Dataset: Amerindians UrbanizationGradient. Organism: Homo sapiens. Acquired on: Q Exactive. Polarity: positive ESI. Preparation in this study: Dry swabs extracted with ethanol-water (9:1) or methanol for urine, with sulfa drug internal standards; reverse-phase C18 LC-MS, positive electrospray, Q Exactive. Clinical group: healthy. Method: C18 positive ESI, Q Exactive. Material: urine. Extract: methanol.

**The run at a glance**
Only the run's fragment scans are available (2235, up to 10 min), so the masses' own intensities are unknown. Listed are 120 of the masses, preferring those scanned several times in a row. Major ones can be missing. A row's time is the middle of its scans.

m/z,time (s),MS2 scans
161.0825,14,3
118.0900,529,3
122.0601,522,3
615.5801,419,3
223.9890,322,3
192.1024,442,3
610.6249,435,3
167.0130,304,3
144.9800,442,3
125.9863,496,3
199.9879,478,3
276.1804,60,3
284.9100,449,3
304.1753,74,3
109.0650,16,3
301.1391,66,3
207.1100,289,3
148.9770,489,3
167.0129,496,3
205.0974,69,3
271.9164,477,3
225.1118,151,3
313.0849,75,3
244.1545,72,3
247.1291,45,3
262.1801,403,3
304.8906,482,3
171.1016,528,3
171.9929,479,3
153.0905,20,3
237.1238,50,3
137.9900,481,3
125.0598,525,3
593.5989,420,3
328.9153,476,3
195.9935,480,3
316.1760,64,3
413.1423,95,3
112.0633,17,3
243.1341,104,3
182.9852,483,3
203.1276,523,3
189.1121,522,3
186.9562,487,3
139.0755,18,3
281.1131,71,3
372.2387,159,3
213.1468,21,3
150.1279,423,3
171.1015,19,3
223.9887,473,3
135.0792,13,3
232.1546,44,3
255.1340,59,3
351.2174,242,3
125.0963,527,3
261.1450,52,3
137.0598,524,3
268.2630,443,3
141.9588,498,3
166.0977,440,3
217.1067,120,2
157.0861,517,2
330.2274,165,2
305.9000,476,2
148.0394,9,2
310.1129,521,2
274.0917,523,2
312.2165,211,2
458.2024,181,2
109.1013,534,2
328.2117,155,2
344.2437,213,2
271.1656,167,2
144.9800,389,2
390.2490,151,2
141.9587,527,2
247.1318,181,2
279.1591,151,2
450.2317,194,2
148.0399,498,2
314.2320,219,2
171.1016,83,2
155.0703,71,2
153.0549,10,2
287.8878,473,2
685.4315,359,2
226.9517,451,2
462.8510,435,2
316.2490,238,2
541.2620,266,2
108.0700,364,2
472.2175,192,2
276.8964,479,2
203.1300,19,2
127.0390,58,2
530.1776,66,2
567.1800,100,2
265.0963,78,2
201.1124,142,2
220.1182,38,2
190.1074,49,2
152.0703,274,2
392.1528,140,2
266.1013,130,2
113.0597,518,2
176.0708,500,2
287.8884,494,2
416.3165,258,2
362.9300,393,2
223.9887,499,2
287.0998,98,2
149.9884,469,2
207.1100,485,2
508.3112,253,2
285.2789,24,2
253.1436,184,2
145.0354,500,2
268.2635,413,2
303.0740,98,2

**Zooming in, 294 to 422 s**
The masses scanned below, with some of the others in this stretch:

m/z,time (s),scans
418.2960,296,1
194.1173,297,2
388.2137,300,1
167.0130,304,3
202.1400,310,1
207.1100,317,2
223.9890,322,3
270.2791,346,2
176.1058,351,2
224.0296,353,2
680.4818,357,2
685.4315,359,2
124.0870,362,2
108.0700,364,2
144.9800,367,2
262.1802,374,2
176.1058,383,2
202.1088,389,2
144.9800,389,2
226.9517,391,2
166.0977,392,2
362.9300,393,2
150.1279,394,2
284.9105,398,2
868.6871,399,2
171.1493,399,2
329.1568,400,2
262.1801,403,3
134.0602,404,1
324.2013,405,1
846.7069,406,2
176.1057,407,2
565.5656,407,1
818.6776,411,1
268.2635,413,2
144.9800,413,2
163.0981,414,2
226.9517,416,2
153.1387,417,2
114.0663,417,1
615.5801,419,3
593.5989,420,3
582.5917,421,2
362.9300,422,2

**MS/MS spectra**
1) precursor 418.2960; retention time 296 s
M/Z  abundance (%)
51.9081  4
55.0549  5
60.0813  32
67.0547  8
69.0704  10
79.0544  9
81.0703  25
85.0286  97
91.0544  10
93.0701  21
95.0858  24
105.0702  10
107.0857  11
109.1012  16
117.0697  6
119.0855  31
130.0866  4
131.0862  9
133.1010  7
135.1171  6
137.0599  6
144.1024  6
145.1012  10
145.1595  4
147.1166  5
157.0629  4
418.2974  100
Tentatively the lipid CAR 18:5 (C25H39NO4, [M+H]+).

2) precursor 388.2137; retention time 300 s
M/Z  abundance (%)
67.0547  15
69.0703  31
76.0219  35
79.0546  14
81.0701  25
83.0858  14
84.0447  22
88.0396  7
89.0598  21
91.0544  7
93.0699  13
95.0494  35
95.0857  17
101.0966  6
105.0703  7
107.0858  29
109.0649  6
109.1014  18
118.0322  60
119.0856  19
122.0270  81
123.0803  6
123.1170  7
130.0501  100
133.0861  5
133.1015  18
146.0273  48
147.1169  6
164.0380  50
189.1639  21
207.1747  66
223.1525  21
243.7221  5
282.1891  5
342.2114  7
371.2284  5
Likely formula C19H33NO5S ([M+H]+, ion C19H34NO5S+). Class: Carboxylic acids and derivatives.
Candidates for C19H33NO5S [M+H]+, with the chance of each:
CCCCCCCCCC=CC(CC(=O)O)SCC(NC(C)=O)C(=O)O (in silico) (0.09)
CCCCCCCCCC1CC(SCC(NC(C)=O)C(=O)O)CC(=O)O1 (in silico) (0.03)
none of these (0.88)

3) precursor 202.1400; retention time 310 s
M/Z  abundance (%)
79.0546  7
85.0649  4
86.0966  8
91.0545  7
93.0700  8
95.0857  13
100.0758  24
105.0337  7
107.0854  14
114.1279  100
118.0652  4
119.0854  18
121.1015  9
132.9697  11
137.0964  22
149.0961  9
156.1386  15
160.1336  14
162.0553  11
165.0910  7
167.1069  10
Unknown.

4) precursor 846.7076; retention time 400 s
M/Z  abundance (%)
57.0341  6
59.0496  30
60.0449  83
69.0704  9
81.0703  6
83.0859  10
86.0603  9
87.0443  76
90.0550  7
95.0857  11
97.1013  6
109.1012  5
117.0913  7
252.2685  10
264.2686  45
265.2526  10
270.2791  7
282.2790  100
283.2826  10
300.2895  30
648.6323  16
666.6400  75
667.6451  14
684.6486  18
Likely formula C48H95NO10 ([M+H]+, ion C48H96NO10+). This scan alone may not settle the call.

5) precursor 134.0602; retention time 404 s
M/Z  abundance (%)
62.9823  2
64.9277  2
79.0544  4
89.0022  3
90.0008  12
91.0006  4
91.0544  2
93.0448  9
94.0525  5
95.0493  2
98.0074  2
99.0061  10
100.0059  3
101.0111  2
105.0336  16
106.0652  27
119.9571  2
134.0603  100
Losses from the precursor: CO to 106.0652, C2H7N to 89.0022. Likely formula C8H7NO ([M+H]+, ion C8H8NO+).
Candidates for C8H7NO [M+H]+, with the chance of each:
2-Oxindole, O=C1Cc2ccccc2N1 (0.31)
Isoindolin-1-one, OC1=NCc2ccccc21 (0.10)
3-hydroxyindole, Oc1c[nH]c2ccccc12 (0.09)
none of these (0.50)

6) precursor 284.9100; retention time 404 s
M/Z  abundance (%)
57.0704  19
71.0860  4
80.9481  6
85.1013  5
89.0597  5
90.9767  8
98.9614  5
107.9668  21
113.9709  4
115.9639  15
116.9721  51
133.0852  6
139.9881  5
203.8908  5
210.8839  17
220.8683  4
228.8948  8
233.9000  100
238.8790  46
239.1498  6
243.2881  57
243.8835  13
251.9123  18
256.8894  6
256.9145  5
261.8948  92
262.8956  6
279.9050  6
Reads as inorganic or metal-containing ion.

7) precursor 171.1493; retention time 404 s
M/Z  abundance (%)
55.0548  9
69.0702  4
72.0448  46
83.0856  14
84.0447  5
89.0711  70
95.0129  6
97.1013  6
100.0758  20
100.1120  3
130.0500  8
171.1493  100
Tentatively 3-Cyclohexyl-1,1-dimethylurea, CN(C)C(=O)NC1CCCCC1 or a related isomer (C9H18N2O, [M+H]+).
Candidates for C9H18N2O [M+H]+, with the chance of each:
3-Cyclohexyl-1,1-dimethylurea, CN(C)C(=O)NC1CCCCC1 (0.45)
none of these (0.55)

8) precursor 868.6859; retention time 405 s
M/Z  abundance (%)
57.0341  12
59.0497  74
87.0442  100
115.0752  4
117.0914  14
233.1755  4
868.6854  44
Probably HexCer 42:0;O4, C48H95NO10, as [M+Na]+. This ion alone may not settle the call.

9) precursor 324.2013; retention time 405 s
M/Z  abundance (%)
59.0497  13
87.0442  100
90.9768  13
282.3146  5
Likely formula C14H26O7 ([M+NH4]+, ion C14H30NO7+).

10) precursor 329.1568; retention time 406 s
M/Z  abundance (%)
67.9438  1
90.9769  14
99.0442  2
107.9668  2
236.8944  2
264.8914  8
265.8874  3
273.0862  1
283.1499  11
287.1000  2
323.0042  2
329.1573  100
Appears at about the same time as scan 9, and together they fit one molecule, C14H26O7, as [M+NH4]+ there and [M+Na]+ here. So this ion is probably C14H26NaO7+.

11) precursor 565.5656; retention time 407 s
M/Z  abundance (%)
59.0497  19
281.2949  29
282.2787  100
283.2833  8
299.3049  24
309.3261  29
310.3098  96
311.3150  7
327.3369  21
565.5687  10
[M+H]+ of C36H72N2O2; probably N-[2-(hexadecanoylamino)ethyl]octadecanamide, CCCCCCCCCCCCCCCCCC(=O)NCCNC(=O)CCCCCCCCCCCCCCC or a near isomer. Class: Fatty Acyls.

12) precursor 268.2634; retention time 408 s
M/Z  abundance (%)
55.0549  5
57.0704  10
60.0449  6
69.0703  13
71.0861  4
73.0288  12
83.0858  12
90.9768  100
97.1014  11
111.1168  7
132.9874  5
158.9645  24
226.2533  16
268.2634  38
Losses from the precursor: C2H2O to 226.2533. Best ion formula, uncertain: C17H34NO+. This scan alone may not settle the call. Some main peaks are unassigned, so the spectrum may be mixed.

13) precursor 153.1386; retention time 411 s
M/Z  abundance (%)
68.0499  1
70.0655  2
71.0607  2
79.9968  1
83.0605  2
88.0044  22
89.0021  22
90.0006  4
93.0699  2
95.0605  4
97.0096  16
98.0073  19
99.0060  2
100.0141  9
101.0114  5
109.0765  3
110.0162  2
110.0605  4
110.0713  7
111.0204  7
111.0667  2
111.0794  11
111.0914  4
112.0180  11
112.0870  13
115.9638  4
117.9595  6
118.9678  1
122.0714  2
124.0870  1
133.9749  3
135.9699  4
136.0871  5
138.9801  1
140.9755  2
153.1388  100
Losses from the precursor: C3H6 to 111.0914. Composition C9H17N2+; not identified further. This ion alone may not settle the call. Some main peaks are unassigned, so the spectrum may be mixed.

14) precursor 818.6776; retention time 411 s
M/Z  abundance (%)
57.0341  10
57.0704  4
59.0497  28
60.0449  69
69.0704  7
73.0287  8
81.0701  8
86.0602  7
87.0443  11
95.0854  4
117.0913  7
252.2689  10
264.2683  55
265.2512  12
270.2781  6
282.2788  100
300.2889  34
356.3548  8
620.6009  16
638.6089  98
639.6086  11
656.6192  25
By mass alone: 87.0443 C4H7O2+, 81.0701 C6H9+, 60.0449 C2H6NO+, 59.0497 C3H7O+, 57.0341 C3H5O+.

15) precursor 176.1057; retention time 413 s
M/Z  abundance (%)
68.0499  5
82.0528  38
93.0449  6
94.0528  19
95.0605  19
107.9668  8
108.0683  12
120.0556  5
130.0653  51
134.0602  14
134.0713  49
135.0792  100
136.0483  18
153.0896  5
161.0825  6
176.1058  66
By mass alone: 134.0713 C7H8N3+, 130.0653 C9H8N+, 120.0556 C6H6N3+, 68.0499 C4H6N+. Commonly read as 130.0653 (indole methylene), though other structures fit.

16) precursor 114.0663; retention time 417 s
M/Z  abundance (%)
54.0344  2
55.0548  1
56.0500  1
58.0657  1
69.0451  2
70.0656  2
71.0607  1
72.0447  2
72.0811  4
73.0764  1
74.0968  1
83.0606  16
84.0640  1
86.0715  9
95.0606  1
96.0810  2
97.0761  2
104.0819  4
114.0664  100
Losses from the precursor: CO to 86.0715, CH3NO to 69.0451. Likely formula C4H7N3O ([M+H]+, ion C4H8N3O+).

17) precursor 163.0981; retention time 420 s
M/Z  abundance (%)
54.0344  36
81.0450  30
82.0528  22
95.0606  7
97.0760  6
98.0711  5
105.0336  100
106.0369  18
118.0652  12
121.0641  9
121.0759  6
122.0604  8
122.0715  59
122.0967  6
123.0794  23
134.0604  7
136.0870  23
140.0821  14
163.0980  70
Losses from the precursor: HCN to 136.0870. Composition C8H11N4+; not identified further.

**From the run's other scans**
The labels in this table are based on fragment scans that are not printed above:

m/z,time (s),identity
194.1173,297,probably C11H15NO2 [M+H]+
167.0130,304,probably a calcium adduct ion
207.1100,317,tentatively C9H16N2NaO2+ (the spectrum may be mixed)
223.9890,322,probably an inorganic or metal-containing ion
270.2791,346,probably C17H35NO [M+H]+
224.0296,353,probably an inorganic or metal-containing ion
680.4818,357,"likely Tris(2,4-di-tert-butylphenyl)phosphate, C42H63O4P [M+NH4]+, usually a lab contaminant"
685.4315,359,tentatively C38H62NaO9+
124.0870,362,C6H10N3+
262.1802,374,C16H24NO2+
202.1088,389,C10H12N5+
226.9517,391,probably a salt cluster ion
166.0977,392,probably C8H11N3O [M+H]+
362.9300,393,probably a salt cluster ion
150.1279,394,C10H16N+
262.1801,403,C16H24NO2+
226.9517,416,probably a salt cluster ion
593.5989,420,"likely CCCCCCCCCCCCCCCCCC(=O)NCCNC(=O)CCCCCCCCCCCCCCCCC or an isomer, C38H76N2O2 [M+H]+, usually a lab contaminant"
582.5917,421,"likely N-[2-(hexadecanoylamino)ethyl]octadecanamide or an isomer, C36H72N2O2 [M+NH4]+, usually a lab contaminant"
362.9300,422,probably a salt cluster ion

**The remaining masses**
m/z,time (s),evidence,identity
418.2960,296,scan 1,"tentatively CAR 18:5, C25H39NO4 [M+H]+"
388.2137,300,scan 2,probably C19H33NO5S [M+H]+
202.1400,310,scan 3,unlabelled
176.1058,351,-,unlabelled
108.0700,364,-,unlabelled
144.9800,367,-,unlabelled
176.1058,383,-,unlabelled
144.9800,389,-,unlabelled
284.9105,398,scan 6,probably an inorganic or metal-containing ion
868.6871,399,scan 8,"likely HexCer 42:0;O4, C48H95NO10 [M+Na]+"
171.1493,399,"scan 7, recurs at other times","tentatively 3-Cyclohexyl-1,1-dimethylurea or an isomer, C9H18N2O [M+H]+ (perhaps background, or a peak's tail)"
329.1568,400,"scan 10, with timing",probably [M+Na]+ of the molecule that gives 324.2013 (C14H26O7)
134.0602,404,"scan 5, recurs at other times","probably C8H7NO [M+H]+ (perhaps background, or a peak's tail)"
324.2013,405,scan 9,probably C14H26O7 [M+NH4]+
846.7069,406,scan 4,probably C48H95NO10 [M+H]+
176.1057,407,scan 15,unlabelled
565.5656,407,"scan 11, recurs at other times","likely N-[2-(hexadecanoylamino)ethyl]octadecanamide or an isomer, C36H72N2O2 [M+H]+, usually a lab contaminant (perhaps background, or a peak's tail)"
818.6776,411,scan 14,unlabelled
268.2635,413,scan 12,tentatively C17H34NO+ (the spectrum may be mixed)
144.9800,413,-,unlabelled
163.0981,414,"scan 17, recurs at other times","C8H11N4+ (perhaps background, or a peak's tail)"
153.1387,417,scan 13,probably C9H17N2+ (the spectrum may be mixed)
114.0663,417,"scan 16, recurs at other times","probably C4H7N3O [M+H]+ (perhaps background, or a peak's tail)"
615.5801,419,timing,"probably [M+Na]+ of the molecule that gives 593.5989 (C38H76N2O2), usually a lab contaminant"

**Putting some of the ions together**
- At 405 s, 2 masses probably come from one molecule, C14H26O7: 324.2013 [M+NH4]+ and 329.1568 [M+Na]+.
- At 420 s, 2 masses probably come from one molecule, likely CCCCCCCCCCCCCCCCCC(=O)NCCNC(=O)CCCCCCCCCCCCCCCCC or an isomer (C38H76N2O2), usually a lab contaminant: 593.5989 [M+H]+ and 615.5801 [M+Na]+.